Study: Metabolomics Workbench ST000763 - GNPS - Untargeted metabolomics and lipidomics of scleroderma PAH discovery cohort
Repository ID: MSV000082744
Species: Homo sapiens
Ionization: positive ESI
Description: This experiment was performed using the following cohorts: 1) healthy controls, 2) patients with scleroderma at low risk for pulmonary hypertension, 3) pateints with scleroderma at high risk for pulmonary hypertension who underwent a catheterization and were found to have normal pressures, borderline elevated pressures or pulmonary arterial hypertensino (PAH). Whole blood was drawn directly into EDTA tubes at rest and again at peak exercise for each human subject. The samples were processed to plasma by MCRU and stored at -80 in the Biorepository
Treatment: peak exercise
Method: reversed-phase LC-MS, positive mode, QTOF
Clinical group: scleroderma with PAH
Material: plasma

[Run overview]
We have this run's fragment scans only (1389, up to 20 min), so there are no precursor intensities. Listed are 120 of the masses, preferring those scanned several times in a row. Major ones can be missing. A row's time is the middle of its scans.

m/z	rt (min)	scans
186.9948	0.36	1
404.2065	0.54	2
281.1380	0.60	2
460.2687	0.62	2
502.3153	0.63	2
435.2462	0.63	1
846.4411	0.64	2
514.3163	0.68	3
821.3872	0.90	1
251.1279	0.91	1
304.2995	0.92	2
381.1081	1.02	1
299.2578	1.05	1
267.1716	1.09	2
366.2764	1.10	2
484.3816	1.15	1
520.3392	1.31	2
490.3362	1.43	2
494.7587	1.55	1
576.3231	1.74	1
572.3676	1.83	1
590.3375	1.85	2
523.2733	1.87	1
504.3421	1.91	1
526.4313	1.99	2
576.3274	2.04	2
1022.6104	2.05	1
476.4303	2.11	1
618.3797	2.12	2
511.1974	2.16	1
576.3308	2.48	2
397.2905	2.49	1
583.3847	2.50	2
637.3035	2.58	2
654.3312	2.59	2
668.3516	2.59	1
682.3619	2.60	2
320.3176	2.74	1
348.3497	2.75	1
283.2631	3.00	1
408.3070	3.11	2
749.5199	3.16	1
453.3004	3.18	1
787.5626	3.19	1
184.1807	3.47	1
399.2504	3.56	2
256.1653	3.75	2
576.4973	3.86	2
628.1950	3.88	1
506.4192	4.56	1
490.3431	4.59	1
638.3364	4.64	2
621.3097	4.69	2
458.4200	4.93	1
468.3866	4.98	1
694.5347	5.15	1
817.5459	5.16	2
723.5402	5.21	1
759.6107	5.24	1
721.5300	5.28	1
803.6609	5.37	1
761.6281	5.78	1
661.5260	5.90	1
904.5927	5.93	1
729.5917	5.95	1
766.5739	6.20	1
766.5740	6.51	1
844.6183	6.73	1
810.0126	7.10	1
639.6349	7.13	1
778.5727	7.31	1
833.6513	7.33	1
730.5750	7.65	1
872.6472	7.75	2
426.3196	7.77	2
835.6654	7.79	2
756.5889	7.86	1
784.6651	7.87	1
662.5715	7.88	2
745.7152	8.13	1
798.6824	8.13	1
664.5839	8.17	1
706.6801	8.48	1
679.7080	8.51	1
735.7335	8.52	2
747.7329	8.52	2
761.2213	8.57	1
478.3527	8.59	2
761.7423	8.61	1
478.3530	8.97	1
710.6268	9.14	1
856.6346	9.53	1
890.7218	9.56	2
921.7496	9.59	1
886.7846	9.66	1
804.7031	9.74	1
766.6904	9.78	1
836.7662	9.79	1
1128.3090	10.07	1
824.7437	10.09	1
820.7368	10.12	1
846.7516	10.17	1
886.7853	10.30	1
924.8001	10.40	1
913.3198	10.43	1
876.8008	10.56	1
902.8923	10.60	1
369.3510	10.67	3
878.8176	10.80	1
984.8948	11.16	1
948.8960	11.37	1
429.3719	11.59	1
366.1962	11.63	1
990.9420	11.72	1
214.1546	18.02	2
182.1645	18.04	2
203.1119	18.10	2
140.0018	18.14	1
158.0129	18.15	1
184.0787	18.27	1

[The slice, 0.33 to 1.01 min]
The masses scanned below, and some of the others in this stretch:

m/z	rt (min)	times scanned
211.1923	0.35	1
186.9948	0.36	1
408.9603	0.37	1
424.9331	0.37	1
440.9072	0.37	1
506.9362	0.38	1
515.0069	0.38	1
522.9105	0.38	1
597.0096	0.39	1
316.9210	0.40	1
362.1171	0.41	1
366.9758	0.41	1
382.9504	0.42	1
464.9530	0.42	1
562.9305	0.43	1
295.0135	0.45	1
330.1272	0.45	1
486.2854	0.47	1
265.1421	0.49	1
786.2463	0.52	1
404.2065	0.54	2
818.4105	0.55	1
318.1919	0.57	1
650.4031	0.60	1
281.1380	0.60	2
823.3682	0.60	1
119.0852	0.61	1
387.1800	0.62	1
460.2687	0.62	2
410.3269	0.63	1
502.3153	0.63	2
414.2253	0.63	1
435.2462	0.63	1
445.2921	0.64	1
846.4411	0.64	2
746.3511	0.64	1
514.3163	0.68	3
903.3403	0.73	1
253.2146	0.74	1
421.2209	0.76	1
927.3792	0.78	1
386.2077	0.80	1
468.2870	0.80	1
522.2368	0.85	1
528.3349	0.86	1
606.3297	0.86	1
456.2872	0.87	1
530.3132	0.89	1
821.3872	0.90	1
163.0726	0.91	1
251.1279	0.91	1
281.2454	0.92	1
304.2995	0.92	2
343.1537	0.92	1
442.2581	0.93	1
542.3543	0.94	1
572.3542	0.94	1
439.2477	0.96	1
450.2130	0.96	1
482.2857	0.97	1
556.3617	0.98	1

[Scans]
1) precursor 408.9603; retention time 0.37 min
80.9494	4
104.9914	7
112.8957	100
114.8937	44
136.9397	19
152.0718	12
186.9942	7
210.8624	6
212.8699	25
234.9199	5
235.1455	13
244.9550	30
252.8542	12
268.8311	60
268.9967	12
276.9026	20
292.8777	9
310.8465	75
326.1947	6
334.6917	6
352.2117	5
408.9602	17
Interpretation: Reads as inorganic or metal-containing ion. Confidence 0.80.

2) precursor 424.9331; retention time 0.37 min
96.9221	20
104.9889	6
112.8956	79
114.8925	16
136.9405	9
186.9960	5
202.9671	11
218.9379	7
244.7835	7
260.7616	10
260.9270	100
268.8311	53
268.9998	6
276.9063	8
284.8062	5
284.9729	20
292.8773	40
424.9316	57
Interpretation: Reads as inorganic or metal-containing ion. Confidence 0.80.

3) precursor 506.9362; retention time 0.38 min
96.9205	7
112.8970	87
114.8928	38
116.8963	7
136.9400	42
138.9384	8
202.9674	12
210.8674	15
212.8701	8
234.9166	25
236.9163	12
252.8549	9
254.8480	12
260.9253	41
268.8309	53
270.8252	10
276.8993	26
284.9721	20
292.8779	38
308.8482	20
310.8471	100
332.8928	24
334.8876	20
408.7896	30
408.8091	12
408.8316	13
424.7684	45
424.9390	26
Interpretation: Reads as inorganic or metal-containing ion. Confidence 0.80.

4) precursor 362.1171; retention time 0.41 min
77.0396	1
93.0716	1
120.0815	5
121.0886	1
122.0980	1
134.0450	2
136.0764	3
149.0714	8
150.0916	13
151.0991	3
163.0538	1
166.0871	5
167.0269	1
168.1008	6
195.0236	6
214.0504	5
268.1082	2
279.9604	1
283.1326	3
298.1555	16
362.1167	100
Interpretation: Tentative: Omeprazole sulfone (C17H19N3O4S, [M+H]+), COc1ccc2[nH]c(S(=O)(=O)Cc3ncc(C)c(OC)c3C)nc2c1, or a close isomer. (Organoheterocyclic compounds / Benzimidazoles).
Assigned peaks:
  362.1167 C17H20N3O4S+ precursor
  298.1555 C17H20N3O2+ (O2S lost)
  283.1326 C16H17N3O2+•
  214.0504 C12H8NO3+
  166.0871 C9H12NO2+
  151.0991 C9H13NO+•
  150.0916 C9H12NO+
  149.0714 C8H9N2O+
  136.0764 C8H10NO+
  134.0450 C4H8NO4+
  120.0815 C8H10N+
  77.0396 C6H5+

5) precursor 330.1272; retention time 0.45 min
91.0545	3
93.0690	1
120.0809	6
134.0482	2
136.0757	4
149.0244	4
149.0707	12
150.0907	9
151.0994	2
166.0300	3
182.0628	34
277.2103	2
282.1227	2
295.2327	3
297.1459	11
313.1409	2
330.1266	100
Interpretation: [M+H]+ of C17H19N3O2S. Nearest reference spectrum Ufiprazole, COc1ccc2[nH]c(SCc3ncc(C)c(OC)c3C)nc2c1; the fit is partial, so an isomer is as likely. (Benzimidazoles).
Assigned peaks:
  330.1266 C17H20N3O2S+ precursor
  297.1459 C17H19N3O2+•
  282.1227 C16H16N3O2+ (CH4S lost)
  182.0628 C9H12NOS+
  150.0907 C9H12NO+
  149.0707 C8H9N2O+
  136.0757 C8H10NO+
  120.0809 C8H10N+
  91.0545 C7H7+

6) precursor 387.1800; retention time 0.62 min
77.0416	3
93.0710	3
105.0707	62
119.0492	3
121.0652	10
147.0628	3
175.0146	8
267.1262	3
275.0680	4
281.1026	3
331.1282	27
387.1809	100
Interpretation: Tentatively Cc1ccc(C2OC3COC(c4ccc(C)cc4)OC3C(C(O)CO)O2)cc1 (C22H26O6, [M+H]+). Confidence 0.51.
Assigned peaks:
  387.1809 C22H27O6+ precursor
  281.1026 C14H17O6+
  121.0652 C8H9O+
  119.0492 C8H7O+
  105.0707 C8H9+
Ranked candidates for C22H26O6 [M+H]+:
  Cc1ccc(C2OC3COC(c4ccc(C)cc4)OC3C(C(O)CO)O2)cc1 (51%)
  Cc1ccc(C2OCC(C(O)C(O)C3COC(c4ccc(C)cc4)O3)O2)cc1 (5%)
  something else (44%)

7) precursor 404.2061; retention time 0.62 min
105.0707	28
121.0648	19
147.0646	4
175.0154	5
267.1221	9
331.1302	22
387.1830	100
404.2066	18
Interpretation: Appears at about the same time as scan 6, and the two masses fit one molecule, C22H26O6, as [M+H]+ there and [M+NH4]+ here. That would make the ion C22H30NO6+.
Assigned peaks:
  404.2066 C22H30NO6+ precursor
  387.1830 C22H27O6+ (NH3 lost)
  267.1221 C14H19O5+
  147.0646 C6H11O4+
  121.0648 C8H9O+
  105.0707 C8H9+
Ranked candidates for C22H26O6 [M+NH4]+:
  Cc1ccc(C2OC3COC(c4ccc(C)cc4)OC3C(C(O)CO)O2)cc1 (47%)
  Cc1cccc(C2OC3COC(c4cccc(C)c4)OC3C(C(O)CO)O2)c1 (6%)
  Cc1ccccc1C1OC2COC(c3ccccc3C)OC2C(C(O)CO)O1 (5%)
  Cc1ccc(C2OCC(C3OC(c4ccc(C)cc4)OC3C(O)CO)O2)cc1 (4%)
  something else (38%)

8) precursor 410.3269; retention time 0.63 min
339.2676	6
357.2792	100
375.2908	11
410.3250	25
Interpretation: ChenoDeoxyCholic acid, CC(CCC(=O)O)C1CCC2C3C(O)CC4CC(O)CCC4(C)C3CCC12C or a close isomer (C24H40O4, [M+NH4]+). Confidence 0.96. Class: Steroids and steroid derivatives.
Assigned peaks:
  410.3250 C24H44NO4+ precursor
  375.2908 C24H39O3+ (H2O + NH3 lost)
  357.2792 C24H37O2+ (2 H2O + NH3 lost)
  339.2676 C24H35O+

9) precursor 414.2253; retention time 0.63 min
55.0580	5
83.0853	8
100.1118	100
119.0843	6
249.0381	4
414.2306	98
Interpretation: Low-mass fragments fit 100.1118 C6H14N+, 83.0853 C6H11+. Candidate ion formulas, none certain: C17H37NO8P+, score 0.35; C24H32NO5+, score 0.19. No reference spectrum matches.

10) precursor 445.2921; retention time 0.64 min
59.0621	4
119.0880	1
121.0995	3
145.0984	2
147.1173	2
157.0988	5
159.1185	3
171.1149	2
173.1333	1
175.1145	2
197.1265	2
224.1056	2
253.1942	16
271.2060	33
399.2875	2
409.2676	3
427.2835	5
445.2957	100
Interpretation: Likely formula C27H40O5 ([M+H]+, ion C27H41O5+). Confidence 0.95. Class: Steroids and steroid derivatives.
Assigned peaks:
  445.2957 C27H41O5+ precursor
  427.2835 C27H39O4+ (H2O lost)
  399.2875 C26H39O3+ (CH2O2 lost)
  271.2060 C19H27O+
  253.1942 C19H25+
  173.1333 C13H17+
  147.1173 C11H15+

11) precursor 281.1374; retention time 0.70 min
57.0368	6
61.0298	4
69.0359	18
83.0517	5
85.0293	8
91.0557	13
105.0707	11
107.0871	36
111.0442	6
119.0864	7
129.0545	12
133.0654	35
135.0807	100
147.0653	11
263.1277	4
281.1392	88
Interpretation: Ion formula C15H21O5+; adduct and structure open. Confidence 0.99.
Assigned peaks:
  281.1392 C15H21O5+ precursor
  263.1277 C15H19O4+ (H2O lost)
  147.0653 C6H11O4+
  135.0807 C9H11O+
  133.0654 C9H9O+
  129.0545 C6H9O3+
  119.0864 C9H11+
  111.0442 C6H7O2+
  105.0707 C8H9+
  85.0293 C4H5O2+

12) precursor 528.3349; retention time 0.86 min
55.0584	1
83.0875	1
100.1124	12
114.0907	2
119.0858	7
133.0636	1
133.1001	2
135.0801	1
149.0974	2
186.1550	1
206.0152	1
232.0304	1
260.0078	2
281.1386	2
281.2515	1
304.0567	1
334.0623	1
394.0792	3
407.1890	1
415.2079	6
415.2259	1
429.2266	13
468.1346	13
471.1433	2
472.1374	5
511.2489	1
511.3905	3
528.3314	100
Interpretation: Low-mass fragments fit 119.0858 C9H11+, 100.1124 C6H14N+. No confident formula. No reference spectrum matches.

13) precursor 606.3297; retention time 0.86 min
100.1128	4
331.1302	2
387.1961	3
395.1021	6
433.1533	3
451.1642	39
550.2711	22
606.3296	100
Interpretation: Precursor loses C4H8 to 550.2711. Low-mass fragments fit 100.1128 C6H14N+. No confident formula. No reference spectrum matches.

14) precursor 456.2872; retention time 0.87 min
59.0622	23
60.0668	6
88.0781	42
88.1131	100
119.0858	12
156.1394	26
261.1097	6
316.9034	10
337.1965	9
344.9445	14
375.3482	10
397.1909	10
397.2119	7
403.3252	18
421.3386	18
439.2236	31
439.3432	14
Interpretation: Low-mass fragments fit 156.1394 C9H18NO+, 119.0858 C9H11+, 88.1131 C5H14N+. No confident formula. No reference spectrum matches.

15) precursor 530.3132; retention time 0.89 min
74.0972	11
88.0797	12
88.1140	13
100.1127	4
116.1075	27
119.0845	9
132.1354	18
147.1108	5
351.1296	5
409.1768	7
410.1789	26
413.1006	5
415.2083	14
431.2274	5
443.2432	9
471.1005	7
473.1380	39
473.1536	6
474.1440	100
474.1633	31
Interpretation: Low-mass fragments fit 116.1075 C6H14NO+, 74.0972 C4H12N+. No confident formula. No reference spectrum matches.

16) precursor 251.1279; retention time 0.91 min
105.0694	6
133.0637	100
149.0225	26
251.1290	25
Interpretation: Ion formula probably C14H19O4+. This scan alone may not settle the call.

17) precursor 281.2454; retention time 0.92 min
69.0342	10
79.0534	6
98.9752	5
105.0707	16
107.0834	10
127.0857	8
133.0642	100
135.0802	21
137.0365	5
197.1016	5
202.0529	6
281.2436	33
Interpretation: Ion formula C18H33O2+; adduct and structure open. This scan alone may not settle the call.

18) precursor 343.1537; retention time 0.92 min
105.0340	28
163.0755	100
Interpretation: Tentatively Di(propylene glycol) dibenzoate, CC(COCC(C)OC(=O)c1ccccc1)OC(=O)c1ccccc1 (C20H22O5, [M+H]+). Confidence 0.69. Class: Benzene and substituted derivatives.
Assigned peaks:
  163.0755 C10H11O2+
  105.0340 C7H5O+
Ranked candidates for C20H22O5 [M+H]+:
  Di(propylene glycol) dibenzoate, CC(COCC(C)OC(=O)c1ccccc1)OC(=O)c1ccccc1 (69%)
  2-(2-benzoyloxypropoxy)propyl benzoate, CC(COC(=O)c1ccccc1)OCC(C)OC(=O)c1ccccc1 (9%)
  3-(3-benzoyloxypropoxy)propyl benzoate, O=C(OCCCOCCCOC(=O)c1ccccc1)c1ccccc1 (8%)
  2-(1-benzoyloxypropan-2-yloxy)propyl benzoate, CC(COC(=O)c1ccccc1)OC(C)COC(=O)c1ccccc1 (8%)
  something else (6%)

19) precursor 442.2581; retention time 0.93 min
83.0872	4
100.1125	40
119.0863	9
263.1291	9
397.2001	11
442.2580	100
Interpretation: Ion formula probably C26H36NO5+. Another ion of the same compound would help confirm this. Confidence 0.58.
Assigned peaks:
  442.2580 C26H36NO5+ precursor
  397.2001 C24H29O5+ (C2H7N lost)
  263.1291 C15H19O4+
  119.0863 C9H11+
  100.1125 C6H14N+

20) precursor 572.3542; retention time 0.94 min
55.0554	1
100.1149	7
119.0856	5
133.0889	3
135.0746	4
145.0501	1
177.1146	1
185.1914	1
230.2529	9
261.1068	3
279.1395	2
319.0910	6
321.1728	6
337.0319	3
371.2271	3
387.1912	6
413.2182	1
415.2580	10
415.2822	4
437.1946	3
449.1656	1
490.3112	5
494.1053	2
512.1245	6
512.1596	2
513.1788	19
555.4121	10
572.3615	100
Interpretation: Ion formula probably C33H50NO7+. The call may need more than this one scan.

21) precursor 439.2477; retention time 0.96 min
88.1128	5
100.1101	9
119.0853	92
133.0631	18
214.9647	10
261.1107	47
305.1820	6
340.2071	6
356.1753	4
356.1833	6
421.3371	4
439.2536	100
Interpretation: Low-mass fragments fit 119.0853 C9H11+, 88.1128 C5H14N+. No confident formula. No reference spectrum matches.

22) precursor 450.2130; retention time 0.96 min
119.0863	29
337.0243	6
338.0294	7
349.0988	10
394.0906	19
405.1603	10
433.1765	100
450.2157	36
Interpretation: Candidate ion formulas, none certain: C24H33KN3O3+, score 0.64. Top candidate: [M+K]+ of C24H33N3O3. If C24H33KN3O3+: assigned product ions: 405.1603 C22H26KN2O3+, 119.0863 C9H11+. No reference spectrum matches.

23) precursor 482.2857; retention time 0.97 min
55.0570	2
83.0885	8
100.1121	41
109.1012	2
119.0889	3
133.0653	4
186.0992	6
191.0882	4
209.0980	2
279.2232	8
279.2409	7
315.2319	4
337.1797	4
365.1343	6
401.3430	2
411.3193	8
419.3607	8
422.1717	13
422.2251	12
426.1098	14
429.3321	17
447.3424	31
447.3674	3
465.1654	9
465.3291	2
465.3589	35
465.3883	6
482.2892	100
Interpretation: Low-mass fragments fit 109.1012 C8H13+, 100.1121 C6H14N+. No confident formula. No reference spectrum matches.

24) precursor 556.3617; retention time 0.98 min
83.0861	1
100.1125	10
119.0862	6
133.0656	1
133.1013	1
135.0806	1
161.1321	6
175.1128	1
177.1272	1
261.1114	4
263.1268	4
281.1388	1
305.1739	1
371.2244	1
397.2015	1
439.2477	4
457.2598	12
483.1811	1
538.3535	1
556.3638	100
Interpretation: Precursor loses H2O to 538.3535. Candidate ion formulas, none certain: C33H50NO6+, score 0.61; C26H55NO9P+, score 0.36. If C33H50NO6+: assigned product ions: 538.3535 C33H48NO5+, 457.2598 C27H37O6+, 439.2477 C27H35O5+, 397.2015 C24H29O5+, 371.2244 C23H31O4+, 305.1739 C18H25O4+, 281.1388 C15H21O5+, 263.1268 C15H19O4+, 261.1114 C15H17O4+, 177.1272 C12H17O+, 175.1128 C12H15O+, 161.1321 C12H17+, 135.0806 C9H11O+, 133.1013 C10H13+, 133.0656 C9H9O+, 119.0862 C9H11+, 100.1125 C6H14N+, 83.0861 C6H11+. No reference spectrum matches.

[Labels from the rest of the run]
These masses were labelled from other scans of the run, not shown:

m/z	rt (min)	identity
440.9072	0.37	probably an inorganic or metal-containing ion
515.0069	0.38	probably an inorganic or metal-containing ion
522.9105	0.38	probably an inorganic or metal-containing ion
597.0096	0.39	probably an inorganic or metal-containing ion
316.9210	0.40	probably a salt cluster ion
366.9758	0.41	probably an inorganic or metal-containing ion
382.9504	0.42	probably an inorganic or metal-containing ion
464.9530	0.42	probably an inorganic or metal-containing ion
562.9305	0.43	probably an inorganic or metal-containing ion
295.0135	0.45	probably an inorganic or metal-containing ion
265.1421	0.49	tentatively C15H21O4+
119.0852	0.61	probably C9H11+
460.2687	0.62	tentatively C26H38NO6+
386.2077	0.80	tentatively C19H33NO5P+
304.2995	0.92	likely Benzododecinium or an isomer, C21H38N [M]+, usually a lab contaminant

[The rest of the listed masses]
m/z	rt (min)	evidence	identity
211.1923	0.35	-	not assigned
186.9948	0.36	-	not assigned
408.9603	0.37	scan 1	probably an inorganic or metal-containing ion
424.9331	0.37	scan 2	probably an inorganic or metal-containing ion
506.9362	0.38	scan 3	probably an inorganic or metal-containing ion
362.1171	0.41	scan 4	tentatively Omeprazole sulfone or an isomer, C17H19N3O4S [M+H]+
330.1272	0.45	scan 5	tentatively Ufiprazole or an isomer, C17H19N3O2S [M+H]+
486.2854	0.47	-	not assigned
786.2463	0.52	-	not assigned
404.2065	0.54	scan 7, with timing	probably [M+NH4]+ of the molecule that gives 387.1800 (C22H26O6)
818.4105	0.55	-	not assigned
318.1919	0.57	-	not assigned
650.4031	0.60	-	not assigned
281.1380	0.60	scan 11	C15H21O5+
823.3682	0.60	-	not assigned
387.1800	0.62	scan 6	tentatively Cc1ccc(C2OC3COC(c4ccc(C)cc4)OC3C(C(O)CO)O2)cc1, C22H26O6 [M+H]+
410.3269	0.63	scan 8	ChenoDeoxyCholic acid or an isomer, C24H40O4 [M+NH4]+
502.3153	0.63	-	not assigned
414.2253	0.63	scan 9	not assigned
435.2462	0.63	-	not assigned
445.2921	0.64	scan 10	probably C27H40O5 [M+H]+
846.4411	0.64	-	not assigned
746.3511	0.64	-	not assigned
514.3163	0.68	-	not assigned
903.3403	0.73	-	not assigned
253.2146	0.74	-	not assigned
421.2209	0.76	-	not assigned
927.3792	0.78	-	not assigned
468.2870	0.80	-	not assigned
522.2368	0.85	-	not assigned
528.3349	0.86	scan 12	not assigned
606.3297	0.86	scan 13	not assigned
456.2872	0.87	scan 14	not assigned
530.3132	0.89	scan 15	not assigned
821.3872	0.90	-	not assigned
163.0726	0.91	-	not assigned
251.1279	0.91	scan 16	tentatively C14H19O4+
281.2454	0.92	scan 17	probably C18H33O2+
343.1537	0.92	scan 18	tentatively Di(propylene glycol) dibenzoate, C20H22O5 [M+H]+, usually a lab contaminant
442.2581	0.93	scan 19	tentatively C26H36NO5+
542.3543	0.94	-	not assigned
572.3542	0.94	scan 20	tentatively C33H50NO7+
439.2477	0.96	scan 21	not assigned
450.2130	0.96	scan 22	not assigned
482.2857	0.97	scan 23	not assigned
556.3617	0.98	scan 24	not assigned

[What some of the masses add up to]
- At 0.62 min, 2 masses probably come from one molecule, tentatively Cc1ccc(C2OC3COC(c4ccc(C)cc4)OC3C(C(O)CO)O2)cc1 (C22H26O6): 387.1800 [M+H]+ and 404.2065 [M+NH4]+.